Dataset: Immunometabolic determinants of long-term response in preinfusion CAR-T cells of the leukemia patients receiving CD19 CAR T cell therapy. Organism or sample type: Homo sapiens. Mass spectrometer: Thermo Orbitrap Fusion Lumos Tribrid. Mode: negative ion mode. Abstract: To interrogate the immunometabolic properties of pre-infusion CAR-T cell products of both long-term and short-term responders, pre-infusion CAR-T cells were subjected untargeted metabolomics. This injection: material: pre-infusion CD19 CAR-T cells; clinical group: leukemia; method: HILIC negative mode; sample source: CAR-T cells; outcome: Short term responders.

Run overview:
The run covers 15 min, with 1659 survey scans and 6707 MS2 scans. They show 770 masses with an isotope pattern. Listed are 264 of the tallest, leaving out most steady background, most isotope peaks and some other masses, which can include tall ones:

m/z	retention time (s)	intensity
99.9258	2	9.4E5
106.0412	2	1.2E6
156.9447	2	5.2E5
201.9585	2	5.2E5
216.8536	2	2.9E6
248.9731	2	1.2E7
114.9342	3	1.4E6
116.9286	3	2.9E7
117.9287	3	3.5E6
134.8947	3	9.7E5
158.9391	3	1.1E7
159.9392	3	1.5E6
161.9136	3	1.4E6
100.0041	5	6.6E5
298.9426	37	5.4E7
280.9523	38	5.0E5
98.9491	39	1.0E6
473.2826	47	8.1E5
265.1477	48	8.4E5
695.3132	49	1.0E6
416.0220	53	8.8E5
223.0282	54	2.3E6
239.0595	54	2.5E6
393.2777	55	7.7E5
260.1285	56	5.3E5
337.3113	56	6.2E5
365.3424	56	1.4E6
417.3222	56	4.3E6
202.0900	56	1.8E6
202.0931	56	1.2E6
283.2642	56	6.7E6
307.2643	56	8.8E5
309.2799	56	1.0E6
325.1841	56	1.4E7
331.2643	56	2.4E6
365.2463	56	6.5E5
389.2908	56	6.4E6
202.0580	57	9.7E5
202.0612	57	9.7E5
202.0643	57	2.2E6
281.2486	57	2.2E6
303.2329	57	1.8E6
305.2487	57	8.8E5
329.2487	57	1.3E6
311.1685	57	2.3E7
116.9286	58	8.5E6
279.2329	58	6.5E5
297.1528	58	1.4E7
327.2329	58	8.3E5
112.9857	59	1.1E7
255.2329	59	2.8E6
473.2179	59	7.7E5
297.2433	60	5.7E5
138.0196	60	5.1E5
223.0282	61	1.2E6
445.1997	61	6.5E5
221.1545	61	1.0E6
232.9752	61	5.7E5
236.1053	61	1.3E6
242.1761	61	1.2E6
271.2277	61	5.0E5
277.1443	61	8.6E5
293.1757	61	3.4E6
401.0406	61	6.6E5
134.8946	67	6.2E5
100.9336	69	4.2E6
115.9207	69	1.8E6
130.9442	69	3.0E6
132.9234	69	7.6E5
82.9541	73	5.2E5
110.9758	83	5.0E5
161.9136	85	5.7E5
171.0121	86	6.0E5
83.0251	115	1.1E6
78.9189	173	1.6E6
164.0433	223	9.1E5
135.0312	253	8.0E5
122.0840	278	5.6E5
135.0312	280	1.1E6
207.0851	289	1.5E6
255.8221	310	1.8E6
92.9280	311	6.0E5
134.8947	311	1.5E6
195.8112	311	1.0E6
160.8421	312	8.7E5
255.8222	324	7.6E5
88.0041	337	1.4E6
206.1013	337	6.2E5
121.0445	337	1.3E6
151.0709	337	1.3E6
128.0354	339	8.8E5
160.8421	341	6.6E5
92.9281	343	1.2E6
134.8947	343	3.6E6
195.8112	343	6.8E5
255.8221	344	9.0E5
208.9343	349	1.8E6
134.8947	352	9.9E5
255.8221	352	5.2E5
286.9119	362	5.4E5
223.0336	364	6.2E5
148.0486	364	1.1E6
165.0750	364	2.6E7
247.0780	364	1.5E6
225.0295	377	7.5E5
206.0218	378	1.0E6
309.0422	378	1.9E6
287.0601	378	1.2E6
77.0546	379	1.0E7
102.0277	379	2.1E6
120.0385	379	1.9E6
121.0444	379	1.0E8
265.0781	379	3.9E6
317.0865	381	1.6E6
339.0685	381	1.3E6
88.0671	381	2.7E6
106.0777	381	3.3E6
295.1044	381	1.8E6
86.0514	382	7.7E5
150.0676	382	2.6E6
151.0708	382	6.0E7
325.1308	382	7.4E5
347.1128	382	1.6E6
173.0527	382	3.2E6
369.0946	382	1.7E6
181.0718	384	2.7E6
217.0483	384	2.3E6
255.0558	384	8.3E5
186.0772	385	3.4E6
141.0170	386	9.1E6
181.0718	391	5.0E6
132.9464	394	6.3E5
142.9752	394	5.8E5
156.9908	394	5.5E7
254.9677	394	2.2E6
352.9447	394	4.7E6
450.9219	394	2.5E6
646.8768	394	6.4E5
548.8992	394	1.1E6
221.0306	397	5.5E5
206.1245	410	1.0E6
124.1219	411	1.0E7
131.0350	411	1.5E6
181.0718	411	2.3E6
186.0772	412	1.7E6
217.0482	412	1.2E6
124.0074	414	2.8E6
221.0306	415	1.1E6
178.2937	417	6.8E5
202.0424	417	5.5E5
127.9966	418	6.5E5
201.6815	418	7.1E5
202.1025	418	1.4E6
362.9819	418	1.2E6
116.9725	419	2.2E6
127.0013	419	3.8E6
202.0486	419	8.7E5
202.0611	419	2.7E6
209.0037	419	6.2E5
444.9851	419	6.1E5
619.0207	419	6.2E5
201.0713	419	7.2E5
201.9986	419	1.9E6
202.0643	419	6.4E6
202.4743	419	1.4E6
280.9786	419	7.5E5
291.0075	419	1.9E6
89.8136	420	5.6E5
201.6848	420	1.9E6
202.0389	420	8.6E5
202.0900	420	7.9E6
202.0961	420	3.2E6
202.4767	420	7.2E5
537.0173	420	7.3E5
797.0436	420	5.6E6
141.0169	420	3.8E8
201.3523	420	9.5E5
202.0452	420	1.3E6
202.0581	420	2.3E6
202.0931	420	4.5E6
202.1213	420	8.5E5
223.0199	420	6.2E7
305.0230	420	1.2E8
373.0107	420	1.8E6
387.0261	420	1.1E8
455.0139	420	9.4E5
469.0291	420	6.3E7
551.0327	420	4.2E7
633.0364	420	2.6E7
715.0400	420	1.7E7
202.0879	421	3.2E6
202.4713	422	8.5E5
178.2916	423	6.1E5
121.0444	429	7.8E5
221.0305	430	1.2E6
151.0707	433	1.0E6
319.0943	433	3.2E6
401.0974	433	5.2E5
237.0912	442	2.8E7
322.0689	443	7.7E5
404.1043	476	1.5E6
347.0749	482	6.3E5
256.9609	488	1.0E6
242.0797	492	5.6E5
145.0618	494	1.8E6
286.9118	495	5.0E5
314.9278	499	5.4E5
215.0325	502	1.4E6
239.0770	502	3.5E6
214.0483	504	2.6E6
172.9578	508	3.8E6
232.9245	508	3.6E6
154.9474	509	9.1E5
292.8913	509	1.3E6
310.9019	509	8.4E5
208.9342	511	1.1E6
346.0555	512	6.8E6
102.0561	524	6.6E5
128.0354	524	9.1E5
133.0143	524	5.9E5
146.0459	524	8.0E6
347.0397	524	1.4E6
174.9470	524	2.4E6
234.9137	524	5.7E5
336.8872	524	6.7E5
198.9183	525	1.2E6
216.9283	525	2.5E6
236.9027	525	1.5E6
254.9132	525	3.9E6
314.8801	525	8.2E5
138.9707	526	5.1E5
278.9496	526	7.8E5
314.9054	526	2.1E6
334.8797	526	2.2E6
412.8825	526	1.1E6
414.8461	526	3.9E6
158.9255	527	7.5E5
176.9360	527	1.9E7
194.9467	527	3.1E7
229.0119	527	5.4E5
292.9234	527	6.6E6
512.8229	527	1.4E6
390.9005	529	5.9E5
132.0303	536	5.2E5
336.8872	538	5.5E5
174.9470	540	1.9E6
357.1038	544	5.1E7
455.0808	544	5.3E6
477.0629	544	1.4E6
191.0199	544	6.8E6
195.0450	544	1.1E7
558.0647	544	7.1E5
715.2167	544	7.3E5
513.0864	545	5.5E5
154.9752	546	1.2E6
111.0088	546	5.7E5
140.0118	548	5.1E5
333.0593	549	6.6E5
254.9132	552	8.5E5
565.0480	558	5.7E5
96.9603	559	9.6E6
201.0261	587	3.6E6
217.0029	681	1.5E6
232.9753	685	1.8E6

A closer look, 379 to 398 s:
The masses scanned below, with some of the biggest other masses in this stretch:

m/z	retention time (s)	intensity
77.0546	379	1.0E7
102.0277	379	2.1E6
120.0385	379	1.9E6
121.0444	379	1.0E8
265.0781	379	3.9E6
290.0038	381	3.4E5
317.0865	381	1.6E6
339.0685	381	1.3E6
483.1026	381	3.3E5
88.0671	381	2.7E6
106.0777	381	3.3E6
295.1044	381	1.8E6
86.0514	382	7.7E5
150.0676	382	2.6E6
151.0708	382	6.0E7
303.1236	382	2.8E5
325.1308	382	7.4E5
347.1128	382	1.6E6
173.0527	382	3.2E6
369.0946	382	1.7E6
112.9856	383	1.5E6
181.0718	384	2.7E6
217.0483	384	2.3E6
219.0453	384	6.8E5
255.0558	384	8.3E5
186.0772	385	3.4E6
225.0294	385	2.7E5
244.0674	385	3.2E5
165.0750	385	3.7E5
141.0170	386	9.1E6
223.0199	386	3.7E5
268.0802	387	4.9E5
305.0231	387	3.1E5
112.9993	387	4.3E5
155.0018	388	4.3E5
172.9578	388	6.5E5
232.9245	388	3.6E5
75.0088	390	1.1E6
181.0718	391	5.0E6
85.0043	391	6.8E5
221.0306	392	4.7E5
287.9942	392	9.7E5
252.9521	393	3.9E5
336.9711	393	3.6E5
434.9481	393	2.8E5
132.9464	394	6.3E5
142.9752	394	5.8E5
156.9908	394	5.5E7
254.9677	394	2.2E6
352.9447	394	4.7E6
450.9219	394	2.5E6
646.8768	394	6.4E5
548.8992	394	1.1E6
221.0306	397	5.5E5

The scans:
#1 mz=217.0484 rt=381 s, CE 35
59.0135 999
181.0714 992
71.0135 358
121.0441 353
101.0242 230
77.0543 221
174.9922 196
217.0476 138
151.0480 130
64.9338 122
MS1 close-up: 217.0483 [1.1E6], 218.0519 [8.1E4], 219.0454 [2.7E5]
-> Tentatively Mannitol, OCC(O)C(O)C(O)C(O)CO or a related isomer (C6H14O6, [M+Cl]-). (p = 0.58). Likely class: Organooxygen compounds.
Assigned peaks:
  59.0135 = C2H3O2-
  71.0135 = C3H3O2-
  101.0242 = C4H5O3-
  181.0714 = C6H13O6- loss of HCl
  217.0476 = precursor

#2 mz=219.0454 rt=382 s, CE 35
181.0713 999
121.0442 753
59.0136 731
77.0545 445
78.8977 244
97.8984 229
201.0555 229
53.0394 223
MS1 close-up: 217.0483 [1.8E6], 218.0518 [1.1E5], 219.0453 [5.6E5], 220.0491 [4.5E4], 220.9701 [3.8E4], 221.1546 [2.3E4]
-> Likely Mannitol, OCC(O)C(O)C(O)C(O)CO or a close isomer (C6H14O6, [M+Cl]-). What was isolated is the M+2 isotope of that ion. (p = 0.73)

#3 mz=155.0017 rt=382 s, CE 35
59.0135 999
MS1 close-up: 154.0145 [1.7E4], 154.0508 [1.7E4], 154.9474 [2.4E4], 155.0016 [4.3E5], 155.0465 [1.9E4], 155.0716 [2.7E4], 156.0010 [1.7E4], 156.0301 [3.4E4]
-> Best ion formula, uncertain: C3H7O5S-. The call may need more than this one scan. (p = 0.84).
Assigned peaks:
  59.0135 = C2H3O2- loss of CH4O3S
Ranked candidates for C3H8O5S [M-H]-:
  LLQ, O=S(=O)(O)CC(O)CO: 0.45
  2,2-dihydroxypropane-1-sulfonic acid, CC(O)(O)CS(=O)(=O)O: 0.03
  other: 0.52

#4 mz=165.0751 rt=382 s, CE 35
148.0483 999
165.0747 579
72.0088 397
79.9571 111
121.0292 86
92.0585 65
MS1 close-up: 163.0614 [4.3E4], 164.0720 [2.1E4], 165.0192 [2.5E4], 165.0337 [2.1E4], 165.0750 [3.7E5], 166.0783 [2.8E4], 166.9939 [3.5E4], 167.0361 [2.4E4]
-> Losses from the precursor: NH3 to 148.0483.

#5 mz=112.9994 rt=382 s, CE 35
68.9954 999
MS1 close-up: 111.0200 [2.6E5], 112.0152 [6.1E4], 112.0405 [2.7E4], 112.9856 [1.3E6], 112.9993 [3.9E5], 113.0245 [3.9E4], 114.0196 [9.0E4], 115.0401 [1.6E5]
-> Best ion formula, uncertain: C3HN2O3-. This scan alone may not settle the call. Much of the strong signal is not assigned to this ion. The spectrum may be mixed.

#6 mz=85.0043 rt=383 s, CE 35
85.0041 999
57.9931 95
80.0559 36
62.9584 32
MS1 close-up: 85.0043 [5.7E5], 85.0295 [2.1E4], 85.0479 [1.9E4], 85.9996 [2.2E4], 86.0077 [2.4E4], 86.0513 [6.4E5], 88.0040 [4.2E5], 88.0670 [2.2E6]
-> Ion C2HN2O2-, likely [M-H]- of C2H2N2O2; structure open. (p = 0.89).
Assigned peaks:
  57.9931 = CNO2- loss of HCN
  85.0041 = precursor
Ranked candidates for C2H2N2O2 [M-H]-:
  1-cyano-N-hydroxyformamide, N#CC(=O)NO: 0.26
  other: 0.74

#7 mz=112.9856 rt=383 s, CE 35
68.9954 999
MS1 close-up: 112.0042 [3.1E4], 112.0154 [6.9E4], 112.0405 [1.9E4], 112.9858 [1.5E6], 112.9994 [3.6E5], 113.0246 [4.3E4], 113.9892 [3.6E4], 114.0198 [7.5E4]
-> Likely Trifluoroacetic acid, O=C(O)C(F)(F)F (C2HF3O2, [M-H]-). (p = 0.77). Likely class: Carboxylic acids and derivatives. This scan alone may not settle the call.
Assigned peaks:
  68.9954 = CF3- loss of CO2
Ranked candidates for C2HF3O2 [M-H]-:
  Trifluoroacetic acid, O=C(O)C(F)(F)F: 0.77
  other: 0.23

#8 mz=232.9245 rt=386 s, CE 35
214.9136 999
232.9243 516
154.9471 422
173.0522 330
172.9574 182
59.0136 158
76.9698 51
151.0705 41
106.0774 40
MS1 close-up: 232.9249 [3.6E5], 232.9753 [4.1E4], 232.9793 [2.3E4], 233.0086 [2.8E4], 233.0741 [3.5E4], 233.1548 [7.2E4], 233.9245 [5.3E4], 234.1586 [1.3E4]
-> Likely inorganic or metal-containing ion. (p = 0.80)

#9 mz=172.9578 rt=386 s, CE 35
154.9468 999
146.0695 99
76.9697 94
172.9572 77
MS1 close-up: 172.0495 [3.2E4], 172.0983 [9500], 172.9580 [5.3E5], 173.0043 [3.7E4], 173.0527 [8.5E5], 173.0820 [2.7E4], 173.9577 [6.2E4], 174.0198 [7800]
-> Likely inorganic or metal-containing ion. (p = 0.80) The spectrum may be mixed.

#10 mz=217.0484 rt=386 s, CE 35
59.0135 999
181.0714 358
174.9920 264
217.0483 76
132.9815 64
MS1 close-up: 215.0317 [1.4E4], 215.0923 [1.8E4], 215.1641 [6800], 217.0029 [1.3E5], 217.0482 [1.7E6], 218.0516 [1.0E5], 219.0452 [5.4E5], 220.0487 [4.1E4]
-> Likely Mannitol, OCC(O)C(O)C(O)C(O)CO or a close isomer (C6H14O6, [M+Cl]-). (p = 0.78). Likely class: Organooxygen compounds.
Assigned peaks:
  59.0135 = C2H3O2-
  181.0714 = C6H13O6- loss of HCl
  217.0483 = precursor

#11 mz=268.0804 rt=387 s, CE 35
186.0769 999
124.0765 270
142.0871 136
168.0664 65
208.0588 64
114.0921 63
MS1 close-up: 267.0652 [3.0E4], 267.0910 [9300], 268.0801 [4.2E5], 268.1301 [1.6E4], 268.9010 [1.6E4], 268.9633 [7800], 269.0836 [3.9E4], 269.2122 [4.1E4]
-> Small ions: 168.0664 C8H10NO3-, 142.0871 C7H12NO2-, 124.0765 C7H10NO-, 114.0921 C6H12NO-.

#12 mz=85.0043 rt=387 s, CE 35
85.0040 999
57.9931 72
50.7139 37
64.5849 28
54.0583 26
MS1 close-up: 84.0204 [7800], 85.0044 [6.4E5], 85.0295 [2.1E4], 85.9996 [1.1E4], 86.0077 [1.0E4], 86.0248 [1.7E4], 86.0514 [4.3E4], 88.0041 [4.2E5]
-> Ion C2HN2O2-, likely [M-H]- of C2H2N2O2; structure open.

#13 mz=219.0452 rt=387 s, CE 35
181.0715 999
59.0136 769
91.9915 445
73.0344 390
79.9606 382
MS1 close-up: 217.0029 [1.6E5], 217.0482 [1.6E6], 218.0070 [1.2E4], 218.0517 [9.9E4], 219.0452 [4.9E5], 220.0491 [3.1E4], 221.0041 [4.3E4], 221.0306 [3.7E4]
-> Likely Mannitol, OCC(O)C(O)C(O)C(O)CO or a close isomer (C6H14O6, [M+Cl]-). What was isolated is the M+2 isotope of that ion. (p = 0.73)

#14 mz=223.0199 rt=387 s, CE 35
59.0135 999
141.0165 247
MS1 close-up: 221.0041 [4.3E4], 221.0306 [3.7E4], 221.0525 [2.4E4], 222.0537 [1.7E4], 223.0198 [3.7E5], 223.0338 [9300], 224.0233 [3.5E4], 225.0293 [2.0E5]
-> Reads as salt cluster ion (C6H9O6Na2-). (p = 0.97)

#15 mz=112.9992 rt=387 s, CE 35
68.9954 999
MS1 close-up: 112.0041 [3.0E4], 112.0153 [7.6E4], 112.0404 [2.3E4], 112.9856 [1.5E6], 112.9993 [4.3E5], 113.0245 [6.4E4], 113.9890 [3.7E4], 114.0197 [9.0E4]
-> Best ion formula, uncertain: C3HN2O3-. This scan alone may not settle the call. Much of the strong signal is not assigned to this ion. The spectrum may be mixed.

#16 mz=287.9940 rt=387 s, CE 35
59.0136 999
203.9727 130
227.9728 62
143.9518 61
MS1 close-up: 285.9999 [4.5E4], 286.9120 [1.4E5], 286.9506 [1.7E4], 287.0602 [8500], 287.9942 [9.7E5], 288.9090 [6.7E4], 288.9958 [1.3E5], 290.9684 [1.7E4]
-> Small ions: 59.0136 C2H3O2-. Tentative formulas, best first: C8H8N3O5P2-, score 0.22.

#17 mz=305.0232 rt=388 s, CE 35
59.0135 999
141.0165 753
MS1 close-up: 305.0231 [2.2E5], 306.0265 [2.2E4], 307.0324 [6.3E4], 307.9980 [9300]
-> Reads as salt cluster ion (C8H12O8Na3-). This scan alone may not settle the call. (p = 0.94)

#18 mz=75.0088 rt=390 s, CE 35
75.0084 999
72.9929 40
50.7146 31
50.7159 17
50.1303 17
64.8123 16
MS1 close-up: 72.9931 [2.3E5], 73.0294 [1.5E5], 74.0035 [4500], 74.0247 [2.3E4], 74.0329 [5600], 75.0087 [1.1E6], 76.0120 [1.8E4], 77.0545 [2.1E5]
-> Ion formula C2H3O3-; adduct and structure open. This scan alone may not settle the call.

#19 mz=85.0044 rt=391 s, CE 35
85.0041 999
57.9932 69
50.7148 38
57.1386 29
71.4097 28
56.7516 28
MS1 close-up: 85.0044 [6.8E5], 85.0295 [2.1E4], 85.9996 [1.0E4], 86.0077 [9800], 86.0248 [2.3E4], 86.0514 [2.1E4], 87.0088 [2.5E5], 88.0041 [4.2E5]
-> Ion formula C2HN2O2-; adduct and structure open. This scan alone may not settle the call.

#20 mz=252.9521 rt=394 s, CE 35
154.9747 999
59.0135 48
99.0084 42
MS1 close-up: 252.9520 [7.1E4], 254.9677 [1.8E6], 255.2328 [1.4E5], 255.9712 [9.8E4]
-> Likely inorganic or metal-containing ion. (p = 0.80)

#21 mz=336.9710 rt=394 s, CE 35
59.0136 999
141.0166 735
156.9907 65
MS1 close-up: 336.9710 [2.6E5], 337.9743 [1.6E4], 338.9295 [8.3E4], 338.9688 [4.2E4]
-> Reads as salt cluster ion (C8H12O8NaK2-). (p = 0.82)

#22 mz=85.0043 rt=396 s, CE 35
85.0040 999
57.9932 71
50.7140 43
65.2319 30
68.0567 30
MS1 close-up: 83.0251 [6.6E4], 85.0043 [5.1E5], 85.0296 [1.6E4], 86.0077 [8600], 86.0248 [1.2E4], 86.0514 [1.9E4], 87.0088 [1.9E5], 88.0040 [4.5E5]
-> Ion formula C2HN2O2-; adduct and structure open. This scan alone may not settle the call.

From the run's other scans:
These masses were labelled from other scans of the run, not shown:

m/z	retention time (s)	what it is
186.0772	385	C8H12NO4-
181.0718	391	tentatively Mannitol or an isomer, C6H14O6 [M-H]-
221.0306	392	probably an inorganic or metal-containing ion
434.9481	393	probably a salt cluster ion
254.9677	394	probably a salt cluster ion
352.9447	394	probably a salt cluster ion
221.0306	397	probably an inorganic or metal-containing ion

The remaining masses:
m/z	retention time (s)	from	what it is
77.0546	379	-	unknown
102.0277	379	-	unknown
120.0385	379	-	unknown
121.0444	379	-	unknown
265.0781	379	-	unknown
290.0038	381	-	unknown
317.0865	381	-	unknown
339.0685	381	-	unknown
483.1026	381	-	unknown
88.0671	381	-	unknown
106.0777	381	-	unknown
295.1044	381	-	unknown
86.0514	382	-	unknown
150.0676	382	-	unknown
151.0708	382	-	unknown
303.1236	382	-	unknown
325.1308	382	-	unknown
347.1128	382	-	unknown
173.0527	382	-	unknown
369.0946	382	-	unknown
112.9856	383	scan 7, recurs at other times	likely Trifluoroacetic acid, C2HF3O2 [M-H]-, usually a lab contaminant (perhaps background, or a peak's tail)
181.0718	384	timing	probably [M-H]- of the molecule that gives 217.0483 (likely Mannitol or an isomer)
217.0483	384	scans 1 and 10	likely Mannitol or an isomer, C6H14O6 [M+Cl]-
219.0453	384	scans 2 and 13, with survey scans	probably an isotope peak of 217.0483
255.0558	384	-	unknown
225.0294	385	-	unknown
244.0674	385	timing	probably [M+NO3]- of the molecule that gives 217.0483 (likely Mannitol or an isomer)
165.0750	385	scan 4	unknown
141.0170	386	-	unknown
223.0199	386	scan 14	probably a salt cluster ion
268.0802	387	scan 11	unknown
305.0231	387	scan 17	probably a salt cluster ion
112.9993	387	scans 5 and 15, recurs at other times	tentatively C3HN2O3- (the spectrum may be mixed) (perhaps background, or a peak's tail)
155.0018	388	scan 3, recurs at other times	tentatively C3H7O5S- (perhaps background, or a peak's tail)
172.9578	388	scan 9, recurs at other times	probably an inorganic or metal-containing ion (perhaps background, or a peak's tail)
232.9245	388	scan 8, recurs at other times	probably an inorganic or metal-containing ion (perhaps background, or a peak's tail)
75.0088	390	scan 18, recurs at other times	probably C2H3O3- (perhaps background, or a peak's tail)
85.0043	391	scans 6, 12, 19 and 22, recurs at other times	probably C2H2N2O2 [M-H]- (perhaps background, or a peak's tail)
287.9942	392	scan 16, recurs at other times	unknown (perhaps background, or a peak's tail)
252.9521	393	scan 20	probably an inorganic or metal-containing ion
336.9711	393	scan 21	probably a salt cluster ion
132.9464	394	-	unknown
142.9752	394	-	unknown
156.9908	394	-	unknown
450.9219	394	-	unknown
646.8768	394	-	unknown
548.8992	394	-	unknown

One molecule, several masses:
- At 384 s, 3 masses probably come from one molecule, likely Mannitol or an isomer (C6H14O6): 217.0483 [M+Cl]-, 181.0718 [M-H]- and 244.0674 [M+NO3]-.